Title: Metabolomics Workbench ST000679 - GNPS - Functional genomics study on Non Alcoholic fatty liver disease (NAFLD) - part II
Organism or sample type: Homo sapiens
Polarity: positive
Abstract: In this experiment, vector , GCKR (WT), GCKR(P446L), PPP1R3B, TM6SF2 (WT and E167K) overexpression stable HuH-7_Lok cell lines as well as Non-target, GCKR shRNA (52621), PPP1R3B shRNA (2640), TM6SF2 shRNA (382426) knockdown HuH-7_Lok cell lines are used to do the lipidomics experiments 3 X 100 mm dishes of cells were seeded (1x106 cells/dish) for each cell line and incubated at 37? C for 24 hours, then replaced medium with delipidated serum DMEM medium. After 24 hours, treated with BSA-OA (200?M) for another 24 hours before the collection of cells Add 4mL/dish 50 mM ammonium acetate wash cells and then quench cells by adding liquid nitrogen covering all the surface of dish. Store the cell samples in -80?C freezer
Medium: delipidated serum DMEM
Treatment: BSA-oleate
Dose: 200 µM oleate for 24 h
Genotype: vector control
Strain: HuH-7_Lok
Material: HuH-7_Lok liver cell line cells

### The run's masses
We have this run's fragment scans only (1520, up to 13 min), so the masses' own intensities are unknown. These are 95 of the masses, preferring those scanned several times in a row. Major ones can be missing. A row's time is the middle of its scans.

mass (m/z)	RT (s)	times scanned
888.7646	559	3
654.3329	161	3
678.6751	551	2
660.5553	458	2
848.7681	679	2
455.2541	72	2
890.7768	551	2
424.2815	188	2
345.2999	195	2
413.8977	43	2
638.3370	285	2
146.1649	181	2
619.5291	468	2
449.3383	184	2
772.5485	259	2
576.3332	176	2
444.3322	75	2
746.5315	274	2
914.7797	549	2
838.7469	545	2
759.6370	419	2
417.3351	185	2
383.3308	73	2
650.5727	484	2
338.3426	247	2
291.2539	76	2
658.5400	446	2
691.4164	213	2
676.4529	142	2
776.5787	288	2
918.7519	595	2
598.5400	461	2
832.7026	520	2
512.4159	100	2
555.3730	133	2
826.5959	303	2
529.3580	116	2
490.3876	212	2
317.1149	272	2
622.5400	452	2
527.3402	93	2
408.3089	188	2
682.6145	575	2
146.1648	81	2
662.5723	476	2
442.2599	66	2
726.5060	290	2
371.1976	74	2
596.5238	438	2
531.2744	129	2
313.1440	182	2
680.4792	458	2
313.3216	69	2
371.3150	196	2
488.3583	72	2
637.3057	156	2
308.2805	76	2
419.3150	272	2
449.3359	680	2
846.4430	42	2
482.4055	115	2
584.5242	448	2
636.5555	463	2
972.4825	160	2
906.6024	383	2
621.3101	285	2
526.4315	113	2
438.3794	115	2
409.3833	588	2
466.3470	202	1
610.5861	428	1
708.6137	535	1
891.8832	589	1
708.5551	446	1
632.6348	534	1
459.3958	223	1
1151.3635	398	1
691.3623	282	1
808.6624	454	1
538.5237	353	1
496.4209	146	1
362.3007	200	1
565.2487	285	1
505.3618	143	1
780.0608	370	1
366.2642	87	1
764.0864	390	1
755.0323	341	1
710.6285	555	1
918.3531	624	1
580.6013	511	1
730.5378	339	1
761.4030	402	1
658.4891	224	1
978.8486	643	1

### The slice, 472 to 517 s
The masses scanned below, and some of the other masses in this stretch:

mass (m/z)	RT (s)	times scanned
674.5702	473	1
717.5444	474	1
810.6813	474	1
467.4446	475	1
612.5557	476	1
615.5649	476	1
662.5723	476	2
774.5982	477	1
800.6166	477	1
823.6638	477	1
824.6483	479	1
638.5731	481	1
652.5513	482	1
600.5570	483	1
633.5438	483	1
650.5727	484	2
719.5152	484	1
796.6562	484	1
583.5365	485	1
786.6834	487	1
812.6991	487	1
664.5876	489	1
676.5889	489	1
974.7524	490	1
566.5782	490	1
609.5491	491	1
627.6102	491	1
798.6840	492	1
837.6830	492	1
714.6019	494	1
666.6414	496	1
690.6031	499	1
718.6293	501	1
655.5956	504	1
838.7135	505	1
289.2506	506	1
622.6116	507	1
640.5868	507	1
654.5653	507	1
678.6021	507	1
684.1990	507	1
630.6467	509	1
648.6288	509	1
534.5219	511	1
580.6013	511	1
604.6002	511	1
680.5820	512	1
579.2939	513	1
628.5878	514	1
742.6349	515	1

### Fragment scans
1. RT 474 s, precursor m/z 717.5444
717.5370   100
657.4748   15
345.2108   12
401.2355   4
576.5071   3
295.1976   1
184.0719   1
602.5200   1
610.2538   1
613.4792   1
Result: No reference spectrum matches. Formula candidates: C39H77N2O7S+ 0.10.

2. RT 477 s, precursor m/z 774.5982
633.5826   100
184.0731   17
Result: Composition C43H85NO8P+; not identified further. Estimated probability 1.00. Likely class: Glycerophospholipids.
Peak assignments: 184.0731 = C5H15NO4P+ | 633.5826 = C41H77O4+

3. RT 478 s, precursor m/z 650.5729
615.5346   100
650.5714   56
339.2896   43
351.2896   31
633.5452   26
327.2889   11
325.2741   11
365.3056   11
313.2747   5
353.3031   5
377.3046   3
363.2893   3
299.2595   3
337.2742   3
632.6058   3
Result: diacylglycerol; DG 37:3; C40H72O5; [M+NH4]+.
Peak assignments: 313.2747 = C19H37O3+ | 325.2741 = C20H37O3+ | 327.2889 = C20H39O3+ | 339.2896 = C21H39O3+ | 351.2896 = C22H39O3+ | 353.3031 = C22H41O3+ | 365.3056 = C23H41O3+ | 615.5346 = C40H71O4+ (H2O + NH3 lost) | 633.5452 = C40H73O5+ (NH3 lost) | 650.5714 = C40H76NO5+ (precursor)

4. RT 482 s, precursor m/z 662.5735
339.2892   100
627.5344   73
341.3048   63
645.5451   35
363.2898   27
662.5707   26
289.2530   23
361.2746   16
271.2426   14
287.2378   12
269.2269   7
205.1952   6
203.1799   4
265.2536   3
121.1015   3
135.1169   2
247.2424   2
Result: Lipid: DG 38:4 (C41H72O5, [M+NH4]+).
Peak assignments: 203.1799 = C15H23+ | 205.1952 = C15H25+ | 269.2269 = C20H29+ | 271.2426 = C20H31+ | 287.2378 = C20H31O+ | 289.2530 = C20H33O+ | 339.2892 = C21H39O3+ | 341.3048 = C21H41O3+ | 361.2746 = C23H37O3+ | 363.2898 = C23H39O3+ | 627.5344 = C41H71O4+ (H2O + NH3 lost) | 645.5451 = C41H73O5+ (NH3 lost) | 662.5707 = C41H76NO5+ (precursor)

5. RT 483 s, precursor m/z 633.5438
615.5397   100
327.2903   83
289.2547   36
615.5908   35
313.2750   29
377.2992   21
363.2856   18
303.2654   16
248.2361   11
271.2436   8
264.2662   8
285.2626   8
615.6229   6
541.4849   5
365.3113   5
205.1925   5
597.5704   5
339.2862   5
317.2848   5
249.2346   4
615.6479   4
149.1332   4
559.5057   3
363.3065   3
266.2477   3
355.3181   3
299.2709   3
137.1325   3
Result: Comes out with scan 3, and the two masses fit one molecule, C40H72O5, as [M+NH4]+ there and [M+H]+ here. The ion is then C40H73O5+.

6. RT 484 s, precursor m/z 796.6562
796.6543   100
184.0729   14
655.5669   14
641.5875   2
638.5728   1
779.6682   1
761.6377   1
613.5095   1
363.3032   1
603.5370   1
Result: Best ion formula, uncertain: C47H91NO6P+. Another ion of the same compound would help confirm this. Estimated probability 0.58.
Peak assignments: 184.0729 = C5H15NO4P+ | 641.5875 = C43H77O3+ | 796.6543 = C47H91NO6P+ (precursor)

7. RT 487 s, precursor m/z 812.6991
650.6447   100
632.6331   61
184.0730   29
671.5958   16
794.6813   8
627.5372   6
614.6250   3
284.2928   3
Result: C48H94NO8+; most likely C48H93NO8 as [M+H]+. No structure assigned. Estimated probability 0.97.
Peak assignments: 632.6331 = C42H82NO2+ | 650.6447 = C42H84NO3+

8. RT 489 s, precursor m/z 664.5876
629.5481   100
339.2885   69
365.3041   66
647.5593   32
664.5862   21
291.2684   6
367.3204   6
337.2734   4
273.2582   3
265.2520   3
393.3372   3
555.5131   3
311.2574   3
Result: Fragments are those of a diacylglycerol. Mass fits DG 18:1_20:2, C41H74O5, as [M+NH4]+.
Peak assignments: 291.2684 = C20H35O+ | 337.2734 = C21H37O3+ | 339.2885 = C21H39O3+ | 365.3041 = C23H41O3+ | 367.3204 = C23H43O3+ | 629.5481 = C41H73O4+ (H2O + NH3 lost) | 647.5593 = C41H75O5+ (NH3 lost) | 664.5862 = C41H78NO5+ (precursor)

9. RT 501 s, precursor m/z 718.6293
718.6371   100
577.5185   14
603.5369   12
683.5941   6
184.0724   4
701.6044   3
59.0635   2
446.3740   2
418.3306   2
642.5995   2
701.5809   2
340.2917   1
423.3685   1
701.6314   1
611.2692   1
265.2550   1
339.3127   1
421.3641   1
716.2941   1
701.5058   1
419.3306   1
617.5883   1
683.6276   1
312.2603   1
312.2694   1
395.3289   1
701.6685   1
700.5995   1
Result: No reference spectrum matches. Formula candidates: C43H85NNaO5+ 0.09. Mass differences fit NH3 to 701.6044, H2O + NH3 to 683.5941.

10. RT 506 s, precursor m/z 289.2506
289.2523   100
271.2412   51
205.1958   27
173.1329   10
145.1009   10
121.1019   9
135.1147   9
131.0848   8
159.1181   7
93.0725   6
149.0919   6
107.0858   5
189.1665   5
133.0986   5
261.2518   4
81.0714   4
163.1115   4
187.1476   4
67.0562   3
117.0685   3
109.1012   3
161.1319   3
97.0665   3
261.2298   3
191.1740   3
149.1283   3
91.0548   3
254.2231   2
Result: Composition C20H33O+; not identified further. Estimated probability 1.00.
Peak assignments: 91.0548 = C7H7+ | 107.0858 = C8H11+ | 109.1012 = C8H13+ | 121.1019 = C9H13+ | 131.0848 = C10H11+ | 145.1009 = C11H13+ | 161.1319 = C12H17+ | 163.1115 = C11H15O+ | 173.1329 = C13H17+ | 187.1476 = C14H19+ | 205.1958 = C15H25+ (C5H8O lost) | 271.2412 = C20H31+ (H2O lost) | 289.2523 = C20H33O+ (precursor)

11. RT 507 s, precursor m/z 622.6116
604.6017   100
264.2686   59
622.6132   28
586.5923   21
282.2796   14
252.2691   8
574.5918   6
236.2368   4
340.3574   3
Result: Fragments are those of a ceramide. Mass fits Cer 18:1;O2/22:0, C40H79NO3, as [M+H]+. Double-bond positions are not determined.
Peak assignments: 252.2691 = C17H34N+ | 264.2686 = C18H34N+ | 282.2796 = C18H36NO+ | 574.5918 = C39H76NO+ (CH4O2 lost) | 586.5923 = C40H76NO+ (2 H2O lost) | 604.6017 = C40H78NO2+ (H2O lost) | 622.6132 = C40H80NO3+ (precursor)

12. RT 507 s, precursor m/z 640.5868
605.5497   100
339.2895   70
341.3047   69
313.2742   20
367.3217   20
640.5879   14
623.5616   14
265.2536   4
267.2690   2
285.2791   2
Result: [M+NH4]+ of DG 18:0_18:1, C39H74O5 (rule-based lipid annotation). Double-bond positions are not determined.
Peak assignments: 265.2536 = C18H33O+ | 313.2742 = C19H37O3+ | 339.2895 = C21H39O3+ | 341.3047 = C21H41O3+ | 367.3217 = C23H43O3+ | 605.5497 = C39H73O4+ (H2O + NH3 lost) | 623.5616 = C39H75O5+ (NH3 lost) | 640.5879 = C39H78NO5+ (precursor)

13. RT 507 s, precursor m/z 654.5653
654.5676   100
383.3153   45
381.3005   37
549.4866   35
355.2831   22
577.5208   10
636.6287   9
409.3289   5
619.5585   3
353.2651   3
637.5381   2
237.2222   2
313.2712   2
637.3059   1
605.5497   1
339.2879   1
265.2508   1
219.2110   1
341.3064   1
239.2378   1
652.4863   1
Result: C39H76NO6+; most likely C39H72O6 as [M+NH4]+. No structure assigned. Estimated probability 0.97. Likely class: Glycerolipids.
Peak assignments: 355.2831 = C21H39O4+ | 381.3005 = C23H41O4+ | 383.3153 = C23H43O4+ | 409.3289 = C25H45O4+ | 549.4866 = C35H65O4+ | 577.5208 = C37H69O4+ (C2H7NO2 lost) | 654.5676 = C39H76NO6+ (precursor)

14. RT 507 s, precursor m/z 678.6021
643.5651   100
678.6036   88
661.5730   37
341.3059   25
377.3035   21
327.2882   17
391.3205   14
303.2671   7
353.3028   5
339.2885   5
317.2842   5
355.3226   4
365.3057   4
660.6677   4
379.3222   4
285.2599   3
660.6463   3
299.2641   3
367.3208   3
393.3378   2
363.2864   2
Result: Lipid: DG 39:3 (C42H76O5, [M+NH4]+).
Peak assignments: 303.2671 = C21H35O+ | 317.2842 = C22H37O+ | 327.2882 = C20H39O3+ | 339.2885 = C21H39O3+ | 341.3059 = C21H41O3+ | 353.3028 = C22H41O3+ | 365.3057 = C23H41O3+ | 377.3035 = C24H41O3+ | 391.3205 = C25H43O3+ | 643.5651 = C42H75O4+ (H2O + NH3 lost) | 661.5730 = C42H77O5+ (NH3 lost) | 678.6036 = C42H80NO5+ (precursor)

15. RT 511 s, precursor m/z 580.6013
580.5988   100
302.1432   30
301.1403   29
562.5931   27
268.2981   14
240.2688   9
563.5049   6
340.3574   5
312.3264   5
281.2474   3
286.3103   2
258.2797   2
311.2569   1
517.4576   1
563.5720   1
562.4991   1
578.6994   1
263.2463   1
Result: C38H78NO2+; most likely C38H77NO2 as [M+H]+. No structure assigned.

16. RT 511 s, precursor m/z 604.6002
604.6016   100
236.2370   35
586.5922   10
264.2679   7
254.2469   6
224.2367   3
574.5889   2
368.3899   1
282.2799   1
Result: Appears at about the same time as scan 11, and together they fit one molecule, C40H79NO3, as [M+H]+ there and [M+H-H2O]+ here. So this ion is probably C40H78NO2+.
Peak assignments: 224.2367 = C15H30N+ | 236.2370 = C16H30N+ | 254.2469 = C16H32NO+ | 264.2679 = C18H34N+ | 574.5889 = C39H76NO+ (CH2O lost) | 586.5922 = C40H76NO+ (H2O lost) | 604.6016 = C40H78NO2+ (precursor)

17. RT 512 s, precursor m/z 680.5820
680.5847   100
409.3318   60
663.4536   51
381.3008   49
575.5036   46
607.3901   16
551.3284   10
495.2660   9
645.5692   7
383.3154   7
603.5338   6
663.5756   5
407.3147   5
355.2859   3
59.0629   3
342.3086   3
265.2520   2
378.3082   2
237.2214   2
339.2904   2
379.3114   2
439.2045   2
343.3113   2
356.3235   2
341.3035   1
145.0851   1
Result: C41H78NO6+; most likely C41H74O6 as [M+NH4]+. No structure assigned. Estimated probability 0.92.
Peak assignments: 355.2859 = C21H39O4+ | 381.3008 = C23H41O4+ | 383.3154 = C23H43O4+ | 407.3147 = C25H43O4+ | 409.3318 = C25H45O4+ | 575.5036 = C37H67O4+ | 603.5338 = C39H71O4+ (C2H7NO2 lost) | 645.5692 = C41H75NO4+• | 680.5847 = C41H78NO6+ (precursor)

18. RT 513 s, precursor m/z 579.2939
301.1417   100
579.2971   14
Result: Best ion formula, uncertain: C32H44NaO8+. A better scan would help confirm this. Estimated probability 0.77.

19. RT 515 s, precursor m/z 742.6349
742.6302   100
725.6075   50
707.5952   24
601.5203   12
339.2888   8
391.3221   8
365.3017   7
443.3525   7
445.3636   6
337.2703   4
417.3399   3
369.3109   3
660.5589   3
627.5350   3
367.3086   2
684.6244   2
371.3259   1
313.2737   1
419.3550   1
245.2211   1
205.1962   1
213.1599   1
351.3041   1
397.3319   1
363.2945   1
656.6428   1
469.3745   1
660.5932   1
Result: Best ion formula, uncertain: C47H84NO5+.
Peak assignments: 339.2888 = C21H39O3+ | 391.3221 = C25H43O3+ | 443.3525 = C29H47O3+ | 601.5203 = C39H69O4+ | 627.5350 = C41H71O4+ | 660.5589 = C41H74NO5+ (C6H10 lost) | 707.5952 = C47H79O4+ (H2O + NH3 lost) | 725.6075 = C47H81O5+ (NH3 lost) | 742.6302 = C47H84NO5+ (precursor)

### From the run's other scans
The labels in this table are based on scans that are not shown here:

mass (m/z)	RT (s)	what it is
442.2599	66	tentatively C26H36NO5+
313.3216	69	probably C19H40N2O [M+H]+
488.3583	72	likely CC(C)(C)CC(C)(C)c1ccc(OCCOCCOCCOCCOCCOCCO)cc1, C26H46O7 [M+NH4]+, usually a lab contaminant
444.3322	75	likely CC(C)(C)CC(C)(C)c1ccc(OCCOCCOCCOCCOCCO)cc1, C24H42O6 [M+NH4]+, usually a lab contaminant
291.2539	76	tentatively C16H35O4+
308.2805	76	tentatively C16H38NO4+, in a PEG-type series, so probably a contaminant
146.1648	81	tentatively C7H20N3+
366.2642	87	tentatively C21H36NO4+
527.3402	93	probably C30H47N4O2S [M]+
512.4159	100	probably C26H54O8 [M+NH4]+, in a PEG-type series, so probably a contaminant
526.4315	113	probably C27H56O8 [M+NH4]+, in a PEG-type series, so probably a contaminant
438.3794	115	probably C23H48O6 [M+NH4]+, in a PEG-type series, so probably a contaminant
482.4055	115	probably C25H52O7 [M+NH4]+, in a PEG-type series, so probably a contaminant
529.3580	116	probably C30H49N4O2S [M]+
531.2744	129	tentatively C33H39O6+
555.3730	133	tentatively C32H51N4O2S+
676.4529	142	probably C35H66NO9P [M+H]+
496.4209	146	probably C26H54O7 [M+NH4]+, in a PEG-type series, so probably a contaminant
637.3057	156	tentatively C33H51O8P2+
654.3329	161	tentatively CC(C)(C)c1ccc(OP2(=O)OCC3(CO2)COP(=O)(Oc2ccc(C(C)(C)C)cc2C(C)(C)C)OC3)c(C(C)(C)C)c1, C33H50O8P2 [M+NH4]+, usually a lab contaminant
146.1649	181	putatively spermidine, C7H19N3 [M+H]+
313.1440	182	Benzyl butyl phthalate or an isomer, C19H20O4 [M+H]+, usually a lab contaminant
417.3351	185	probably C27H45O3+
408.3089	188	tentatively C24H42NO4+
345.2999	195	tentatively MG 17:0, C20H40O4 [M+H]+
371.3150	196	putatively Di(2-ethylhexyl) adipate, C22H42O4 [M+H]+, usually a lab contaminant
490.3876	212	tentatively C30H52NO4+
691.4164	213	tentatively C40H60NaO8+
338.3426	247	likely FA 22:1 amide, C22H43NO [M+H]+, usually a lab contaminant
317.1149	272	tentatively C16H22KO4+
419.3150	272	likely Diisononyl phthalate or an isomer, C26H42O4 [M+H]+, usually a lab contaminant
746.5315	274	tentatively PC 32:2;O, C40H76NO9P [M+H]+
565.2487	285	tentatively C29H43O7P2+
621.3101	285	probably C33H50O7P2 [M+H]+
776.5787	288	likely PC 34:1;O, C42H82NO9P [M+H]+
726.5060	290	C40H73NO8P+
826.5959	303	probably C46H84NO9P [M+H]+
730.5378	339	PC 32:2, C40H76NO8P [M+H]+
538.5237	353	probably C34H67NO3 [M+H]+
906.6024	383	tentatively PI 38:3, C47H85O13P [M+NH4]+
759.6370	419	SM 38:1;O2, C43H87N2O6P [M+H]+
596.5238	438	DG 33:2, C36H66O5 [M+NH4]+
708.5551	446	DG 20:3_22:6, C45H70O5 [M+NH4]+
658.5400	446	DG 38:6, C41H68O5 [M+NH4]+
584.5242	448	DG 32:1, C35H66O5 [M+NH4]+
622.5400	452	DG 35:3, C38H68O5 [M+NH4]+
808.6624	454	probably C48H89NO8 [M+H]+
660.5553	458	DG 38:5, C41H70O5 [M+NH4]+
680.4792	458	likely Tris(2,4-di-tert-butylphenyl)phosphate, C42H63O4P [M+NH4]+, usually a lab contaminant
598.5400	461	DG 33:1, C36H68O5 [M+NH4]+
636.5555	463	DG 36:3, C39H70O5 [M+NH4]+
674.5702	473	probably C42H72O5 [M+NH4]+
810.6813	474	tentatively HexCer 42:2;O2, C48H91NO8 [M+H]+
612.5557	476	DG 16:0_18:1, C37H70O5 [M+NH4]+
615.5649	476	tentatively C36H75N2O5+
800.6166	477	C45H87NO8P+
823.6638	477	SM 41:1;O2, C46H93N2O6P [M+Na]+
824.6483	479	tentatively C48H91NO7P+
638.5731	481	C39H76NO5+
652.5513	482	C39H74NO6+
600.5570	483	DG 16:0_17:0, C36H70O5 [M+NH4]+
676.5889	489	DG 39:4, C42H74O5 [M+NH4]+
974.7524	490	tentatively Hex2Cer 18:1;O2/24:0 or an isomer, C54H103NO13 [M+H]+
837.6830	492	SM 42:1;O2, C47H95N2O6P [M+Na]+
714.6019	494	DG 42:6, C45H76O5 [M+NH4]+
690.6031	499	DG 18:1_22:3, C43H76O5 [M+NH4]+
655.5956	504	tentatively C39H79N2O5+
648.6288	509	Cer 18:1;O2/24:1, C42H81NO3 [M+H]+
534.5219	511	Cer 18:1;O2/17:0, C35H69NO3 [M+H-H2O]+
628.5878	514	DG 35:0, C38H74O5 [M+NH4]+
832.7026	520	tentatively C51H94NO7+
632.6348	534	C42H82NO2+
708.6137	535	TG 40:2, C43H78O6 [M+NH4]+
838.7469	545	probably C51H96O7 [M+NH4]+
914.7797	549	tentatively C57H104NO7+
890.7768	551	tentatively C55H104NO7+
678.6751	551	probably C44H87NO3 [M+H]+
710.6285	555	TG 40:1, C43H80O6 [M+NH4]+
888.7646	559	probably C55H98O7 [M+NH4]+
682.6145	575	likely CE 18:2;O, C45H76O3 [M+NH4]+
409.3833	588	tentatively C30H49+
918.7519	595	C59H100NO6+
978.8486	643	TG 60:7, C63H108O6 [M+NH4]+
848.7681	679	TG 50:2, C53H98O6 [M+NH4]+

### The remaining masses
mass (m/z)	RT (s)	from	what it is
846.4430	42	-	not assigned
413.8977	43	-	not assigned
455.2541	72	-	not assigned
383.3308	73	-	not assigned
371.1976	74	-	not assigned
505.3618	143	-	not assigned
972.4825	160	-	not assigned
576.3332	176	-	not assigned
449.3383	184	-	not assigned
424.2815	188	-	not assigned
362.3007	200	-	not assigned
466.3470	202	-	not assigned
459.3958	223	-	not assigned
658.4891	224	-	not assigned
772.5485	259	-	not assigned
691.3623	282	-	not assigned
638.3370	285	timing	probably [M+NH4]+ of the molecule that gives 621.3101 (C33H50O7P2)
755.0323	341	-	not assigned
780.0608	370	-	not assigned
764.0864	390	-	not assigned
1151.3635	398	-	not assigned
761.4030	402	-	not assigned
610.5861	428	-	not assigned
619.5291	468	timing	probably [M+H]+ of the molecule that gives 636.5555 (DG 36:3)
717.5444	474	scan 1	not assigned
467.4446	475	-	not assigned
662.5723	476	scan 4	DG 38:4, C41H72O5 [M+NH4]+
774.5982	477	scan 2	C43H85NO8P+
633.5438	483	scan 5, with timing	probably [M+H]+ of the molecule that gives 650.5727 (DG 37:3)
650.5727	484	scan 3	DG 37:3, C40H72O5 [M+NH4]+
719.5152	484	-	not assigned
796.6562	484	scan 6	tentatively C47H91NO6P+
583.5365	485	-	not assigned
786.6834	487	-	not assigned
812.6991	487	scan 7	probably C48H93NO8 [M+H]+
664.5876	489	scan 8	DG 18:1_20:2, C41H74O5 [M+NH4]+
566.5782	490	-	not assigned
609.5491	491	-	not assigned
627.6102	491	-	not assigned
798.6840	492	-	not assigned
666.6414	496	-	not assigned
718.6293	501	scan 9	not assigned
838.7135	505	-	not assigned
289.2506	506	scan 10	C20H33O+
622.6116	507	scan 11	Cer 18:1;O2/22:0, C40H79NO3 [M+H]+
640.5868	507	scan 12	DG 18:0_18:1, C39H74O5 [M+NH4]+
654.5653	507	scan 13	probably C39H72O6 [M+NH4]+
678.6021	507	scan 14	DG 39:3, C42H76O5 [M+NH4]+
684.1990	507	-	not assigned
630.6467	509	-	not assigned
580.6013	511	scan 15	probably C38H77NO2 [M+H]+
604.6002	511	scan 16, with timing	probably [M+H-H2O]+ of the molecule that gives 622.6116 (Cer 18:1;O2/22:0)
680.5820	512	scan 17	probably C41H74O6 [M+NH4]+
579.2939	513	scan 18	tentatively C32H44NaO8+
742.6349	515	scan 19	tentatively C47H84NO5+
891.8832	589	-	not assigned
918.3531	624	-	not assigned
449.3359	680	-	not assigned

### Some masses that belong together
- At 285 s, 2 masses probably come from one molecule, C33H50O7P2: 621.3101 [M+H]+ and 638.3370 [M+NH4]+.
- At 463 s, 2 masses probably come from one molecule, DG 36:3 (C39H70O5): 636.5555 [M+NH4]+ and 619.5291 [M+H]+.
- At 484 s, 2 masses probably come from one molecule, DG 37:3 (C40H72O5): 650.5727 [M+NH4]+ and 633.5438 [M+H]+.
- At 507 s, 2 masses probably come from one molecule, Cer 18:1;O2/22:0 (C40H79NO3): 622.6116 [M+H]+ and 604.6002 [M+H-H2O]+.